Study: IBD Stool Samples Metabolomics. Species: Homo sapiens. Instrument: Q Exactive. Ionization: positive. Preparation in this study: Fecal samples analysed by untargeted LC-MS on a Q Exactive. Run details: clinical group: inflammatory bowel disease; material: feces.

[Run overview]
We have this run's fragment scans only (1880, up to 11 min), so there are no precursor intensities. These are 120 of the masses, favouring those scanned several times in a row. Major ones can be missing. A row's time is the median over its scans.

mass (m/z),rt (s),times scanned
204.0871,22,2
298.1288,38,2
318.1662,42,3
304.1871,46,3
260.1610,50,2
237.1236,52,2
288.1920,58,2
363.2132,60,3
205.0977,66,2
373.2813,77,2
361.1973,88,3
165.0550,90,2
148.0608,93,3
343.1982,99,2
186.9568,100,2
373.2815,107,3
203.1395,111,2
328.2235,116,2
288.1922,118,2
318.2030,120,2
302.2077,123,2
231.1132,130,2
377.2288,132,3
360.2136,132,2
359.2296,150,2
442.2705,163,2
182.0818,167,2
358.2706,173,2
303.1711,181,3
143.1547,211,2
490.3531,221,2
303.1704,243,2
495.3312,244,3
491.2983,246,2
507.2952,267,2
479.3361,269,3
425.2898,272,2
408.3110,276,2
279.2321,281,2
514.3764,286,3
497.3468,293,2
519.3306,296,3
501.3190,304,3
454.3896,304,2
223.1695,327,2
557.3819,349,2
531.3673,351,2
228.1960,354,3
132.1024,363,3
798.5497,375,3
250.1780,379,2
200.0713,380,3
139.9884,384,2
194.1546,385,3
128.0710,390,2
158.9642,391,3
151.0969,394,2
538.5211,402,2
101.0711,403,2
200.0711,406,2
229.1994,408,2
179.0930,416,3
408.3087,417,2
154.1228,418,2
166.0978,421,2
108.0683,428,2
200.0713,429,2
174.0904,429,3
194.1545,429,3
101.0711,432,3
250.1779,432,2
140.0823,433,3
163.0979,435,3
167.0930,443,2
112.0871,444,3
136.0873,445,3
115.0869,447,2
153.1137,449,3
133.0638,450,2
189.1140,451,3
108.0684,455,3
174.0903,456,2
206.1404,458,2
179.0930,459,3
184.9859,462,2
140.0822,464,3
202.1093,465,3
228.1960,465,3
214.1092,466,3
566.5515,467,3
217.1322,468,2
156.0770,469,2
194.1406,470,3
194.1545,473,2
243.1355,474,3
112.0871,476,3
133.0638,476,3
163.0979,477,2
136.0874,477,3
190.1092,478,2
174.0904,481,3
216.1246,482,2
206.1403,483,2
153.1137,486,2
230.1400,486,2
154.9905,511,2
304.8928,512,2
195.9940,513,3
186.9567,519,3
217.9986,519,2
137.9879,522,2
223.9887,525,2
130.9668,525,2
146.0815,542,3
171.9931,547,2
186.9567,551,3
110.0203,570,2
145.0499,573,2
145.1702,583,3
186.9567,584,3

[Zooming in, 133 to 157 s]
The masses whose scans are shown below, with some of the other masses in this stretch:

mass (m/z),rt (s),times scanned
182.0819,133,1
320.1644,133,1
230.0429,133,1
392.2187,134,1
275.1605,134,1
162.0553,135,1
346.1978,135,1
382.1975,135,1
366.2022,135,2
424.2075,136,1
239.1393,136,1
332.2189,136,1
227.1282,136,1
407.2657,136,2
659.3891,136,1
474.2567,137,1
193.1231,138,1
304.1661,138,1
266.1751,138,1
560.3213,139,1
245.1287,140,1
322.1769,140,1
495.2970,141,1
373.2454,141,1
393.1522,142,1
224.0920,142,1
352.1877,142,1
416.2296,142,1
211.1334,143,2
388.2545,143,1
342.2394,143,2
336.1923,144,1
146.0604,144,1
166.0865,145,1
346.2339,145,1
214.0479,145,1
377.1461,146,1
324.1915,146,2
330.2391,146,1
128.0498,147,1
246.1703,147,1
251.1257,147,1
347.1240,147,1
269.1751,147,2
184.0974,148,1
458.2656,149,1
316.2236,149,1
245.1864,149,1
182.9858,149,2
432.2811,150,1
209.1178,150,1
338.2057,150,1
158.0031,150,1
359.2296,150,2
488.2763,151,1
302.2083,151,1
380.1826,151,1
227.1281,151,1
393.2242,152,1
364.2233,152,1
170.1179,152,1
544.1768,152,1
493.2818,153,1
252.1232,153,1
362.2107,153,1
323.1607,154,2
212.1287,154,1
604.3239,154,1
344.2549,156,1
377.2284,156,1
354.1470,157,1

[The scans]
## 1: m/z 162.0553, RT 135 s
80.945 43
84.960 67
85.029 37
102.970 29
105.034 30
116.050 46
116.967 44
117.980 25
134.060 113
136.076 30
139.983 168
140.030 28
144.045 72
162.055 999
Likely formula C9H7NO2 ([M+H]+, ion C9H8NO2+).

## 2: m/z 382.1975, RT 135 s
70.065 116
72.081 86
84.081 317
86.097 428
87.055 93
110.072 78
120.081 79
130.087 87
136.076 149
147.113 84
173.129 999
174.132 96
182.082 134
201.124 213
Likely formula C18H27N3O6 ([M+H]+, ion C18H28N3O6+). Class: Polypeptides.
Peaks: m/z 70.065 C4H8N+; m/z 72.081 C4H10N+; m/z 84.081 C5H10N+; m/z 86.097 C5H12N+; m/z 87.055 C3H7N2O+; m/z 110.072 C5H8N3+; m/z 120.081 C8H10N+; m/z 130.087 C6H12NO2+; m/z 136.076 C8H10NO+; m/z 147.113 C6H15N2O2+; m/z 173.129 C8H17N2O2+; m/z 182.082 C9H12NO3+; m/z 201.124 C9H17N2O3+ (C9H11NO3 lost)

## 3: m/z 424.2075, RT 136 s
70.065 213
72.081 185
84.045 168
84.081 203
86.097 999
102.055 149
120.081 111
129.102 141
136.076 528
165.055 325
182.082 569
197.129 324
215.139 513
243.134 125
[M+H]+ of C20H29N3O7; a weak lead is Glu-Leu-Tyr, CC(C)CC(NC(=O)C(N)CCC(=O)O)C(=O)NC(Cc1ccc(O)cc1)C(=O)O or something close to it. Class: Polypeptides.
Possible structures for C20H29N3O7 [M+H]+ (probability): Glu-Leu-Tyr, CC(C)CC(NC(=O)C(N)CCC(=O)O)C(=O)NC(Cc1ccc(O)cc1)C(=O)O (7%); Leu-Glu-Tyr, CC(C)CC(N)C(=O)NC(CCC(=O)O)C(=O)NC(Cc1ccc(O)cc1)C(=O)O (5%); Glu-Ile-Tyr, CCC(C)C(NC(=O)C(N)CCC(=O)O)C(=O)NC(Cc1ccc(O)cc1)C(=O)O (4%); Ile-Glu-Tyr, CCC(C)C(N)C(=O)NC(CCC(=O)O)C(=O)NC(Cc1ccc(O)cc1)C(=O)O (3%); something else (81%)
Peaks: m/z 70.065 C4H8N+; m/z 72.081 C4H10N+; m/z 84.045 C4H6NO+; m/z 84.081 C5H10N+; m/z 86.097 C5H12N+; m/z 102.055 C4H8NO2+; m/z 120.081 C8H10N+; m/z 129.102 C6H13N2O+; m/z 136.076 C8H10NO+; m/z 165.055 C9H9O3+; m/z 182.082 C9H12NO3+; m/z 197.129 C10H17N2O2+; m/z 215.139 C10H19N2O3+; m/z 243.134 C11H19N2O4+ (C9H11NO3 lost)

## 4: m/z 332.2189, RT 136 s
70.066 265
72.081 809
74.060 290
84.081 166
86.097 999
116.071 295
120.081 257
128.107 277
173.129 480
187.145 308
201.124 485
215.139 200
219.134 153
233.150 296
Likely formula C15H29N3O5 ([M+H]+, ion C15H30N3O5+). Class: Polypeptides.
Possible structures for C15H29N3O5 [M+H]+ (probability): Leu-Thr-Val, CC(C)CC(N)C(=O)NC(C(=O)NC(C(=O)O)C(C)C)C(C)O (7%); Val-Thr-Leu, CC(C)CC(NC(=O)C(NC(=O)C(N)C(C)C)C(C)O)C(=O)O (7%); something else (86%)
Peaks: m/z 70.066 C4H8N+; m/z 72.081 C4H10N+; m/z 74.060 C3H8NO+; m/z 84.081 C5H10N+; m/z 86.097 C5H12N+; m/z 116.071 C5H10NO2+; m/z 120.081 C8H10N+; m/z 128.107 C7H14NO+; m/z 173.129 C8H17N2O2+ (C7H13NO3 lost); m/z 187.145 C9H19N2O2+ (C6H11NO3 lost); m/z 201.124 C9H17N2O3+ (C6H13NO2 lost); m/z 215.139 C10H19N2O3+ (C5H11NO2 lost); m/z 219.134 C9H19N2O4+ (C6H11NO lost); m/z 233.150 C10H21N2O4+ (C5H9NO lost)

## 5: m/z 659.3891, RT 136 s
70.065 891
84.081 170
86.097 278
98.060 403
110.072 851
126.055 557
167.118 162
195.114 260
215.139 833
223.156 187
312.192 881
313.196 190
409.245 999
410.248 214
[M+H]+ of C32H50N8O7; a weak lead is CC(C)CC(NC(=O)C(N)Cc1cnc[nH]1)C(=O)N1CCCC1C(=O)N1CCCC1C(=O)N1CCCC1C(=O)NC(C(=O)O)C(C)C or something close to it. Class: Polypeptides.
Possible structures for C32H50N8O7 [M+H]+ (probability): CC(C)CC(NC(=O)C(N)Cc1cnc[nH]1)C(=O)N1CCCC1C(=O)N1CCCC1C(=O)N1CCCC1C(=O)NC(C(=O)O)C(C)C (21%); CCC(C)C(NC(=O)C(N)Cc1cnc[nH]1)C(=O)N1CCCC1C(=O)N1CCCC1C(=O)N1CCCC1C(=O)NC(C(=O)O)C(C)C (in silico) (10%); something else (69%)
Peaks: m/z 70.065 C4H8N+; m/z 84.081 C5H10N+; m/z 86.097 C5H12N+; m/z 98.060 C5H8NO+; m/z 110.072 C5H8N3+; m/z 126.055 C6H8NO2+; m/z 167.118 C9H15N2O+; m/z 195.114 C10H15N2O2+; m/z 215.139 C10H19N2O3+; m/z 223.156 C11H19N4O+; m/z 312.192 C15H26N3O4+; m/z 409.245 C20H33N4O5+

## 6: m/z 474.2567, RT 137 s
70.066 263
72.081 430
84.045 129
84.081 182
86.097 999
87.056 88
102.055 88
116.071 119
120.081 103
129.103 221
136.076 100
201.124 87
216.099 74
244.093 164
Likely formula C20H35N5O8 ([M+H]+, ion C20H36N5O8+). A better scan would help confirm this.
Peaks: m/z 70.066 C4H8N+; m/z 72.081 C4H10N+; m/z 84.045 C4H6NO+; m/z 84.081 C5H10N+; m/z 86.097 C5H12N+; m/z 87.056 C3H7N2O+; m/z 102.055 C4H8NO2+; m/z 116.071 C5H10NO2+; m/z 120.081 C8H10N+; m/z 129.103 C6H13N2O+; m/z 136.076 C8H10NO+; m/z 201.124 C9H17N2O3+; m/z 216.099 C8H14N3O4+; m/z 244.093 C9H14N3O5+

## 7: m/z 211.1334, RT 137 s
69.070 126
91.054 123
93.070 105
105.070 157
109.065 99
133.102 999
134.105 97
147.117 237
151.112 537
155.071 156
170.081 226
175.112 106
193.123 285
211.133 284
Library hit: Jasmonic acid; C12H18O3; [M+H]+; CCC=CCC1C(=O)CCC1CC(=O)O.
Peaks: m/z 69.070 C5H9+ (piece *CC=CCC); m/z 91.054 C7H7+ (C5H12O3 lost); m/z 93.070 C7H9+ (C5H10O3 lost); m/z 105.070 C8H9+ (C4H10O3 lost); m/z 109.065 C7H9O+ (C5H10O2 lost); m/z 133.102 C10H13+ (C2H6O3 lost); m/z 147.117 C11H15+ (CH2O2 + H2O lost); m/z 151.112 C10H15O+ (piece *C1CCC(=O)C1CC=CCC); m/z 155.071 C8H11O3+ (piece *CC1C(=O)CCC1CC(=O)O); m/z 175.112 C12H15O+ (2 H2O lost); m/z 193.123 C12H17O2+ (H2O lost); m/z 211.133 C12H19O3+ (precursor)

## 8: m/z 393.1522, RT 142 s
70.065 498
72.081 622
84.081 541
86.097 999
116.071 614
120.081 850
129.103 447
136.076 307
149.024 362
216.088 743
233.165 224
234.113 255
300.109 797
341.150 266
Tentative composition C16H21N6O6+.
Possible structures for C16H20N6O6 [M+H]+ (probability): COC(=O)NC(C(=O)OC)C(O)Cc1c(C)nc2n(C)c3nc[nH]c3c(=O)n12 (52%); something else (48%)
Peaks: m/z 70.065 C4H8N+; m/z 72.081 C4H10N+; m/z 84.081 C5H10N+; m/z 86.097 C5H12N+; m/z 116.071 C5H10NO2+; m/z 120.081 C8H10N+; m/z 129.103 C6H13N2O+; m/z 136.076 C8H10NO+; m/z 149.024 C8H5O3+; m/z 216.088 C10H10N5O+ (C6H11NO5 lost); m/z 233.165 C14H21N2O+ (C2N4O5 lost); m/z 234.113 C13H16NO3+ (C3H5N5O3 lost); m/z 300.109 C14H14N5O3+ (C2H7NO3 lost)

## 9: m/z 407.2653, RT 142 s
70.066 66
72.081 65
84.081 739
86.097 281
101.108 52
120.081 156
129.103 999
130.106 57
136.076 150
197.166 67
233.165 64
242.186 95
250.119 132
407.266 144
Likely formula C21H34N4O4 ([M+H]+, ion C21H35N4O4+). Class: Polypeptides.
Possible structures for C21H34N4O4 [M+H]+ (probability): Lys-Leu-Phe, CC(C)CC(NC(=O)C(N)CCCCN)C(=O)NC(Cc1ccccc1)C(=O)O (17%); Lys-Ile-Phe, CCC(C)C(NC(=O)C(N)CCCCN)C(=O)NC(Cc1ccccc1)C(=O)O (12%); Leu-Lys-Phe, CC(C)CC(N)C(=O)NC(CCCCN)C(=O)NC(Cc1ccccc1)C(=O)O (5%); something else (66%)
Peaks: m/z 70.066 C4H8N+; m/z 72.081 C4H10N+; m/z 84.081 C5H10N+; m/z 86.097 C5H12N+; m/z 101.108 C5H13N2+; m/z 120.081 C8H10N+; m/z 129.103 C6H13N2O+; m/z 136.076 C8H10NO+; m/z 197.166 C11H21N2O+; m/z 233.165 C14H21N2O+ (C7H14N2O3 lost); m/z 242.186 C12H24N3O2+ (C9H11NO2 lost); m/z 250.119 C12H16N3O3+ (C9H19NO lost); m/z 407.266 C21H35N4O4+ (precursor)

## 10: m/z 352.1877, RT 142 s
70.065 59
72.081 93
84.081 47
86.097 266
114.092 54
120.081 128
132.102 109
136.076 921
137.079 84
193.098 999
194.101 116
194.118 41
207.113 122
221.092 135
Likely formula C17H25N3O5 ([M+H]+, ion C17H26N3O5+).
Possible structures for C17H25N3O5 [M+H]+ (probability): Gly-Tyr-Leu, CC(C)CC(NC(=O)C(Cc1ccc(O)cc1)NC(=O)CN)C(=O)O (23%); Gly-Tyr-Ile, CCC(C)C(NC(=O)C(Cc1ccc(O)cc1)NC(=O)CN)C(=O)O (17%); something else (60%)
Peaks: m/z 70.065 C4H8N+; m/z 72.081 C4H10N+; m/z 84.081 C5H10N+; m/z 86.097 C5H12N+; m/z 114.092 C6H12NO+; m/z 120.081 C8H10N+; m/z 132.102 C6H14NO2+; m/z 136.076 C8H10NO+; m/z 193.098 C10H13N2O2+ (C7H13NO3 lost); m/z 194.118 C11H16NO2+ (C6H10N2O3 lost); m/z 207.113 C11H15N2O2+ (C6H11NO3 lost); m/z 221.092 C11H13N2O3+ (C6H13NO2 lost)

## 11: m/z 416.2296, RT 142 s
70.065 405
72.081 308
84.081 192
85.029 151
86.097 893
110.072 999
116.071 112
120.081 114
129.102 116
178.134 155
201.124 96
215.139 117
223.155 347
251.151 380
[M+H]+ of C21H29N5O4; a weak lead is CC(C)CC(NC(=O)C(N)Cc1cnc[nH]1)C(=O)NC(Cc1ccccc1)C(=O)O or something close to it. Class: Polypeptides.
Possible structures for C21H29N5O4 [M+H]+ (probability): CC(C)CC(NC(=O)C(N)Cc1cnc[nH]1)C(=O)NC(Cc1ccccc1)C(=O)O (13%); CC(C)CC(N)C(=O)NC(Cc1cnc[nH]1)C(=O)NC(Cc1ccccc1)C(=O)O (9%); CCC(C)C(NC(=O)C(N)Cc1cnc[nH]1)C(=O)NC(Cc1ccccc1)C(=O)O (6%); something else (72%)
Peaks: m/z 70.065 C4H8N+; m/z 72.081 C4H10N+; m/z 84.081 C5H10N+; m/z 85.029 C4H5O2+; m/z 86.097 C5H12N+; m/z 110.072 C5H8N3+; m/z 116.071 C5H10NO2+; m/z 120.081 C8H10N+; m/z 129.102 C6H13N2O+; m/z 178.134 C10H16N3+; m/z 201.124 C9H17N2O3+; m/z 215.139 C10H19N2O3+; m/z 223.155 C11H19N4O+ (C10H11NO3 lost); m/z 251.151 C12H19N4O2+ (C9H11NO2 lost)

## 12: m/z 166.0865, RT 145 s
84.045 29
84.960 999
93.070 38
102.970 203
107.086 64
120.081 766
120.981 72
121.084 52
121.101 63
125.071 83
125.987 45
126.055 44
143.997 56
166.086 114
Ion formula C9H12NO2+; adduct and structure open. Possibly formed in the source. Some main peaks are unassigned, so the spectrum may be mixed.

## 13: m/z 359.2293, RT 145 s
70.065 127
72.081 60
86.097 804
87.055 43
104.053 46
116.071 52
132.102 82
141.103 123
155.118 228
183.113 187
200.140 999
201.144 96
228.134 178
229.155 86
[M+H]+ of C16H30N4O5; a weak lead is Asn-Leu-Ile, CCC(C)C(NC(=O)C(CC(C)C)NC(=O)C(N)CC(N)=O)C(=O)O or something close to it. Class: Polypeptides.
Peaks: m/z 70.065 C4H8N+; m/z 72.081 C4H10N+; m/z 86.097 C5H12N+; m/z 87.055 C3H7N2O+; m/z 116.071 C5H10NO2+; m/z 132.102 C6H14NO2+; m/z 141.103 C7H13N2O+; m/z 155.118 C8H15N2O+; m/z 183.113 C9H15N2O2+ (C7H16N2O3 lost); m/z 200.140 C9H18N3O2+ (C7H13NO3 lost); m/z 228.134 C10H18N3O3+ (C6H13NO2 lost); m/z 229.155 C11H21N2O3+ (C5H10N2O2 lost)

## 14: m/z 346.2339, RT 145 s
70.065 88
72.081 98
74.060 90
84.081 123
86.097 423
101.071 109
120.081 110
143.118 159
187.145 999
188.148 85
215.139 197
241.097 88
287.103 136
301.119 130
Likely formula C16H31N3O5 ([M+H]+, ion C16H32N3O5+). A better scan would help confirm this.
Peaks: m/z 70.065 C4H8N+; m/z 72.081 C4H10N+; m/z 74.060 C3H8NO+; m/z 84.081 C5H10N+; m/z 86.097 C5H12N+; m/z 101.071 C4H9N2O+; m/z 120.081 C8H10N+; m/z 143.118 C7H15N2O+; m/z 187.145 C9H19N2O2+ (C7H13NO3 lost); m/z 215.139 C10H19N2O3+ (C6H13NO2 lost)

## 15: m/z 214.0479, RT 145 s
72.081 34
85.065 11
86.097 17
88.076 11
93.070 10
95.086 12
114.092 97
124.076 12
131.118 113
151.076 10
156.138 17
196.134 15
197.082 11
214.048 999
Ion formula C10H9NNaO3+; adduct and structure open. Another ion of the same compound would help confirm this.

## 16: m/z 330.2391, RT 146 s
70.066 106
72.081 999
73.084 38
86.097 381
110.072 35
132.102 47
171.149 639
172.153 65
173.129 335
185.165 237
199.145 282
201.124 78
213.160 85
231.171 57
Likely formula C16H31N3O4 ([M+H]+, ion C16H32N3O4+).
Possible structures for C16H31N3O4 [M+H]+ (probability): Val-Val-Leu, CC(C)CC(NC(=O)C(NC(=O)C(N)C(C)C)C(C)C)C(=O)O (29%); Val-Val-Ile, CCC(C)C(NC(=O)C(NC(=O)C(N)C(C)C)C(C)C)C(=O)O (18%); something else (53%)
Peaks: m/z 70.066 C4H8N+; m/z 72.081 C4H10N+; m/z 86.097 C5H12N+; m/z 132.102 C6H14NO2+ (C10H18N2O2 lost); m/z 171.149 C9H19N2O+ (C7H13NO3 lost); m/z 173.129 C8H17N2O2+ (C8H15NO2 lost); m/z 185.165 C10H21N2O+ (C6H11NO3 lost); m/z 199.145 C10H19N2O2+ (C6H13NO2 lost); m/z 201.124 C9H17N2O3+ (C7H15NO lost); m/z 213.160 C11H21N2O2+ (C5H11NO2 lost); m/z 231.171 C11H23N2O3+ (C5H9NO lost)

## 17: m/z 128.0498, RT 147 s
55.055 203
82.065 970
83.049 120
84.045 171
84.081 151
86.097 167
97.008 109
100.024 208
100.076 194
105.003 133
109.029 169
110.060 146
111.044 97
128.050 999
Tentative composition C9H6N+. Another ion of the same compound would help confirm this.

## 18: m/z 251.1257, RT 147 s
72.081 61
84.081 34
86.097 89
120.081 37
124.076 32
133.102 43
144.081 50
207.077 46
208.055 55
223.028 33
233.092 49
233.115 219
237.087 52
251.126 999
Neutral losses: H2O to 233.115. Small ions: 144.081 C10H10N+, 120.081 C8H10N+, 86.097 C5H12N+, 84.081 C5H10N+, 72.081 C4H10N+. Often a marker: 120.081 (phenylalanine immonium), 86.097 (leucine or isoleucine immonium), 84.081 (lysine or pipecolate immonium); isomers are possible.

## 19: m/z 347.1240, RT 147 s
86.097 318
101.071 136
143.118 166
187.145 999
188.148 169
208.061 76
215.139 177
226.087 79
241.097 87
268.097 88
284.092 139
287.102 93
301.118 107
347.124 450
Tentative composition C17H19N2O6+.

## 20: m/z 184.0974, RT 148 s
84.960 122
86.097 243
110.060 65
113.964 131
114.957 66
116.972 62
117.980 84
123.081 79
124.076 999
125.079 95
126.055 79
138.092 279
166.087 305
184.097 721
Likely formula C9H13NO3 ([M+H]+, ion C9H14NO3+).
Possible structures for C9H13NO3 [M+H]+ (probability): CC1(C)OC(=O)C2C(=O)NCCC21 (7%); O=C(O)CC12CCCN1C(=O)CC2 (in silico) (4%); something else (89%)
Peaks: m/z 86.097 C5H12N+ (C4H2O3 lost); m/z 110.060 C6H8NO+ (C3H6O2 lost); m/z 123.081 C8H11O+ (CH3NO2 lost); m/z 124.076 C7H10NO+ (C2H4O2 lost); m/z 126.055 C6H8NO2+ (C3H6O lost); m/z 138.092 C8H12NO+ (CH2O2 lost); m/z 166.087 C9H12NO2+ (H2O lost); m/z 184.097 C9H14NO3+ (precursor)

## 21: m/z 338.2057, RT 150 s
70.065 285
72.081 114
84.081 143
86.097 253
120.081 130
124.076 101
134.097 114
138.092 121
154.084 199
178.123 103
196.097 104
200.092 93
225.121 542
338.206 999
Likely formula C15H29N3O4 ([M+Na]+, ion C15H29N3NaO4+).
Peaks: m/z 70.065 C4H8N+; m/z 72.081 C4H10N+; m/z 84.081 C5H10N+; m/z 86.097 C5H12N+; m/z 120.081 C8H10N+; m/z 124.076 C7H10NO+; m/z 134.097 C9H12N+; m/z 138.092 C8H12NO+; m/z 154.084 C6H13NNaO2+ (C9H16N2O2 lost); m/z 178.123 C11H16NO+; m/z 196.097 C10H14NO3+; m/z 200.092 C9H14NO4+ (C6H15N2Na lost); m/z 225.121 C9H18N2NaO3+ (C6H11NO lost); m/z 338.206 C15H29N3NaO4+ (precursor)

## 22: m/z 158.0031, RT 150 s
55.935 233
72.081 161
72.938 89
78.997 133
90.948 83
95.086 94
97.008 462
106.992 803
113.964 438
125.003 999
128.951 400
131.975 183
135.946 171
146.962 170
Unknown.

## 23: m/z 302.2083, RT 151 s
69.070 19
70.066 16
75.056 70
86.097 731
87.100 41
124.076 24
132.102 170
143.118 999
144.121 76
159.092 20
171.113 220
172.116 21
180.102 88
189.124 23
Likely formula C14H27N3O4 ([M+H]+, ion C14H28N3O4+).
Possible structures for C14H27N3O4 [M+H]+ (probability): Gly-Ile-Ile, CCC(C)C(NC(=O)C(NC(=O)CN)C(C)CC)C(=O)O (17%); Gly-Leu-Ile, CCC(C)C(NC(=O)C(CC(C)C)NC(=O)CN)C(=O)O (5%); Gly-Ile-Leu, CCC(C)C(NC(=O)CN)C(=O)NC(CC(C)C)C(=O)O (4%); something else (74%)
Peaks: m/z 75.056 C2H7N2O+; m/z 86.097 C5H12N+; m/z 132.102 C6H14NO2+ (C8H14N2O2 lost); m/z 143.118 C7H15N2O+ (C7H13NO3 lost); m/z 171.113 C8H15N2O2+ (C6H13NO2 lost)

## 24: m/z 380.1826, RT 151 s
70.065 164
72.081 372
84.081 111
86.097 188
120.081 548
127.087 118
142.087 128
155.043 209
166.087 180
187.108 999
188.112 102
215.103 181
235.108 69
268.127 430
[M+H]+ of C18H25N3O6; a weak lead is Asp-Val-Phe, CC(C)C(NC(=O)C(N)CC(=O)O)C(=O)NC(Cc1ccccc1)C(=O)O or something close to it. Class: Polypeptides.
Peaks: m/z 70.065 C4H8N+; m/z 72.081 C4H10N+; m/z 84.081 C5H10N+; m/z 86.097 C5H12N+; m/z 120.081 C8H10N+; m/z 127.087 C6H11N2O+; m/z 142.087 C7H12NO2+; m/z 166.087 C9H12NO2+; m/z 187.108 C8H15N2O3+ (C10H11NO3 lost); m/z 215.103 C9H15N2O4+ (C9H11NO2 lost); m/z 235.108 C12H15N2O3+ (C6H11NO3 lost)

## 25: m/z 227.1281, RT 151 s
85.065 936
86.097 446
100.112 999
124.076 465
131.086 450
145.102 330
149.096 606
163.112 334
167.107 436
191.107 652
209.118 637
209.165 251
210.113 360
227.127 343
Neutral losses: H2O to 209.118, 2 H2O to 191.107, C2H4O2 to 167.107, CH2O2 + H2O to 163.112. Small ions: 163.112 C11H15O+, 149.096 C10H13O+, 86.097 C5H12N+, 85.065 C5H9O+. Often a marker: 86.097 (leucine or isoleucine immonium); isomers are possible.

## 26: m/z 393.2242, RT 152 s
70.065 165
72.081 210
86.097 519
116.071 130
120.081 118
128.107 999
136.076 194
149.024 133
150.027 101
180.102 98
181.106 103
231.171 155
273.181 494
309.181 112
Likely formula C17H32N2O8 ([M+H]+, ion C17H33N2O8+). A better scan would help confirm this.
Peaks: m/z 70.065 C4H8N+; m/z 72.081 C4H10N+; m/z 86.097 C5H12N+; m/z 116.071 C5H10NO2+; m/z 120.081 C8H10N+; m/z 128.107 C7H14NO+; m/z 136.076 C8H10NO+; m/z 149.024 C8H5O3+; m/z 180.102 C10H14NO2+; m/z 231.171 C11H23N2O3+ (C6H10O5 lost); m/z 273.181 C13H25N2O4+ (C4H8O4 lost); m/z 309.181 C16H25N2O4+

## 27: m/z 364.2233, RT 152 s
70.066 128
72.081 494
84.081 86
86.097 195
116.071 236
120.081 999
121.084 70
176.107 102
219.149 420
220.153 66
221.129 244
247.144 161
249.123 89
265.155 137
[M+H]+ of C19H29N3O4; a weak lead is Val-Phe-Val, CC(C)C(N)C(=O)NC(Cc1ccccc1)C(=O)NC(C(=O)O)C(C)C or something close to it. Class: Polypeptides.
Peaks: m/z 70.066 C4H8N+; m/z 72.081 C4H10N+; m/z 84.081 C5H10N+; m/z 86.097 C5H12N+; m/z 116.071 C5H10NO2+; m/z 120.081 C8H10N+; m/z 176.107 C11H14NO+ (C8H16N2O3 lost); m/z 219.149 C13H19N2O+ (C6H11NO3 lost); m/z 221.129 C12H17N2O2+ (C7H13NO2 lost); m/z 247.144 C14H19N2O2+ (C5H11NO2 lost); m/z 249.123 C13H17N2O3+ (C6H13NO lost); m/z 265.155 C14H21N2O3+ (C5H9NO lost)

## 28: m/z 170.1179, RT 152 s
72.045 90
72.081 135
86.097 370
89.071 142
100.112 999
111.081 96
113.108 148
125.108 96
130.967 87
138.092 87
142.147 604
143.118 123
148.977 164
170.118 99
Likely formula C9H15NO2 ([M+H]+, ion C9H16NO2+).
Peaks: m/z 72.045 C3H6NO+ (C6H10O lost); m/z 72.081 C4H10N+ (C5H6O2 lost); m/z 86.097 C5H12N+ (C4H4O2 lost); m/z 100.112 C6H14N+ (C3H2O2 lost); m/z 111.081 C7H11O+ (C2H5NO lost); m/z 138.092 C8H12NO+ (CH4O lost); m/z 170.118 C9H16NO2+ (precursor)

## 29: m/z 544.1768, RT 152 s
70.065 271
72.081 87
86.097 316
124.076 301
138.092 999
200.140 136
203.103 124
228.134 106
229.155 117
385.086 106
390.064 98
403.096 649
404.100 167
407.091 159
Small ions: 138.092 C8H12NO+, 124.076 C7H10NO+, 86.097 C5H12N+, 72.081 C4H10N+, 70.065 C4H8N+. Often a marker: 86.097 (leucine or isoleucine immonium), 70.065 (proline immonium); isomers are possible.

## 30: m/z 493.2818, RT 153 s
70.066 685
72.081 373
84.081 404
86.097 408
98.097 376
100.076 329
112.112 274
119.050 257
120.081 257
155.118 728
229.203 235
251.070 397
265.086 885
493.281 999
Tentative composition C28H37N4O4+.
Possible structures for C28H36N4O4 [M+H]+ (probability): O=C1C2c3cc(ccc3OC2c2ccc(O)cc2)C2CC(O)=NCCCN1CCCCNCCCN2 (21%); something else (79%)
Peaks: m/z 70.066 C4H8N+; m/z 72.081 C4H10N+; m/z 84.081 C5H10N+; m/z 86.097 C5H12N+; m/z 98.097 C6H12N+; m/z 100.076 C5H10NO+; m/z 112.112 C7H14N+; m/z 119.050 C8H7O+; m/z 120.081 C8H10N+; m/z 155.118 C8H15N2O+; m/z 229.203 C11H25N4O+; m/z 251.070 C16H11O3+; m/z 265.086 C17H13O3+; m/z 493.281 C28H37N4O4+ (precursor)

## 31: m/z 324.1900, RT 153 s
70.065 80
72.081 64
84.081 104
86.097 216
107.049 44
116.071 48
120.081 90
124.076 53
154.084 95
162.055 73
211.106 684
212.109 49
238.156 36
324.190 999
Likely formula C14H27N3O4 ([M+Na]+, ion C14H27N3NaO4+).
Peaks: m/z 70.065 C4H8N+; m/z 72.081 C4H10N+; m/z 84.081 C5H10N+; m/z 86.097 C5H12N+; m/z 107.049 C7H7O+; m/z 116.071 C5H10NO2+; m/z 120.081 C8H10N+; m/z 124.076 C7H10NO+; m/z 154.084 C6H13NNaO2+ (C8H14N2O2 lost); m/z 162.055 C9H8NO2+; m/z 211.106 C8H16N2NaO3+ (C6H11NO lost); m/z 238.156 C12H20N3O2+; m/z 324.190 C14H27N3NaO4+ (precursor)

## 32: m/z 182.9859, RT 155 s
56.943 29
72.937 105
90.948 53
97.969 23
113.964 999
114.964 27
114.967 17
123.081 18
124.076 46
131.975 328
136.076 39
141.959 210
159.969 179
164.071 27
Likely inorganic or metal-containing ion.

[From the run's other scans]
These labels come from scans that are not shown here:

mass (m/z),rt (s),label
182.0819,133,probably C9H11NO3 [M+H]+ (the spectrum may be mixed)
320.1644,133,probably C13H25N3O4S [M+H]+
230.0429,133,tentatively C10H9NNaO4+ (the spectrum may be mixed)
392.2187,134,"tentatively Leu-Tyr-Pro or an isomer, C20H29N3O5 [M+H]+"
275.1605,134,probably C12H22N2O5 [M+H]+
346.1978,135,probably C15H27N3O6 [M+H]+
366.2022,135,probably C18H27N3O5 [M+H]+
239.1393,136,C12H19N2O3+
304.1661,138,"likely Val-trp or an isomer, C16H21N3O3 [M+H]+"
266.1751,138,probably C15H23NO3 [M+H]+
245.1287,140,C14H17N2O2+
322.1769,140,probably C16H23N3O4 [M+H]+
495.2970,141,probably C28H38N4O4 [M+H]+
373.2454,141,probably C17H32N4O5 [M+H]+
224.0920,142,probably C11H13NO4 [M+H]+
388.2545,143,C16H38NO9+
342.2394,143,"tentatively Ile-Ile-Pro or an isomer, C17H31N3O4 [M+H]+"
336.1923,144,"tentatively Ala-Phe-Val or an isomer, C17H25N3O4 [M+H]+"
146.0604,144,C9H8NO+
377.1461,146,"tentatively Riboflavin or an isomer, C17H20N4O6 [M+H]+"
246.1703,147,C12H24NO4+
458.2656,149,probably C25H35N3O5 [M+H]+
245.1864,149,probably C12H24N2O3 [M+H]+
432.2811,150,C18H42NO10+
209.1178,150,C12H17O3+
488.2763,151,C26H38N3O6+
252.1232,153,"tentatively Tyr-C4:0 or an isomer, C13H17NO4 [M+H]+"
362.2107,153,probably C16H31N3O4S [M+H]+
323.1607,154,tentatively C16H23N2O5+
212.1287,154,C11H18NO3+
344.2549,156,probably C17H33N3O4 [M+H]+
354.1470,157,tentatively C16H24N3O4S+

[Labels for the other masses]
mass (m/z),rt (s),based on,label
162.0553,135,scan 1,probably C9H7NO2 [M+H]+
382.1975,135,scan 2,probably C18H27N3O6 [M+H]+
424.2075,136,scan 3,"tentatively Glu-Leu-Tyr or an isomer, C20H29N3O7 [M+H]+"
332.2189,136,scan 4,probably C15H29N3O5 [M+H]+
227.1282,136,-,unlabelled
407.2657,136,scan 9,probably C21H34N4O4 [M+H]+
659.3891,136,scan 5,"tentatively CC(C)CC(NC(=O)C(N)Cc1cnc[nH]1)C(=O)N1CCCC1C(=O)N1CCCC1C(=O)N1CCCC1C(=O)NC(C(=O)O)C(C)C or an isomer, C32H50N8O7 [M+H]+"
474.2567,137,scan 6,probably C20H35N5O8 [M+H]+
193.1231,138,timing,probably [M+H-H2O]+ of the molecule that gives 211.1334 (putatively Jasmonic acid)
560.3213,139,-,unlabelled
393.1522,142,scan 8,tentatively C16H21N6O6+
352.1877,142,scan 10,probably C17H25N3O5 [M+H]+
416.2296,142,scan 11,"tentatively CC(C)CC(NC(=O)C(N)Cc1cnc[nH]1)C(=O)NC(Cc1ccccc1)C(=O)O or an isomer, C21H29N5O4 [M+H]+"
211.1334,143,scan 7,"putatively Jasmonic acid, C12H18O3 [M+H]+"
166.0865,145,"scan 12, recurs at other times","probably C9H12NO2+ (the spectrum may be mixed) (perhaps background, or a peak's tail)"
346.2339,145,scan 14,probably C16H31N3O5 [M+H]+
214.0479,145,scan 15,probably C10H9NNaO3+
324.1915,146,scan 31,probably C14H27N3O4 [M+Na]+
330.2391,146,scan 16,probably C16H31N3O4 [M+H]+
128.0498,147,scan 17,tentatively C9H6N+
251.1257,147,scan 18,unlabelled
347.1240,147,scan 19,tentatively C17H19N2O6+
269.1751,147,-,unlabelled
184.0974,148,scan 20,probably C9H13NO3 [M+H]+
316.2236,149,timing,probably [M+H]+ of the molecule that gives 338.2057 (C15H29N3O4)
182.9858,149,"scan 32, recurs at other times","probably an inorganic or metal-containing ion (perhaps background, or a peak's tail)"
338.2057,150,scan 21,probably C15H29N3O4 [M+Na]+
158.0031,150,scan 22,unlabelled
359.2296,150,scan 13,"tentatively Asn-Leu-Ile or an isomer, C16H30N4O5 [M+H]+"
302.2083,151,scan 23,probably C14H27N3O4 [M+H]+
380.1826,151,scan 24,"tentatively Asp-Val-Phe or an isomer, C18H25N3O6 [M+H]+"
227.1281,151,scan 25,unlabelled
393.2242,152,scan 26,probably C17H32N2O8 [M+H]+
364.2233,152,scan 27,"tentatively Val-Phe-Val or an isomer, C19H29N3O4 [M+H]+"
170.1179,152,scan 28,probably C9H15NO2 [M+H]+
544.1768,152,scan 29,unlabelled
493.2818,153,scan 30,tentatively C28H37N4O4+
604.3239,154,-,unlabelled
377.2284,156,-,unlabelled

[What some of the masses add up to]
- At 143 s, 2 masses probably come from one molecule, putatively Jasmonic acid (C12H18O3): 211.1334 [M+H]+ and 193.1231 [M+H-H2O]+.
- At 150 s, 2 masses probably come from one molecule, C15H29N3O4: 338.2057 [M+Na]+ and 316.2236 [M+H]+.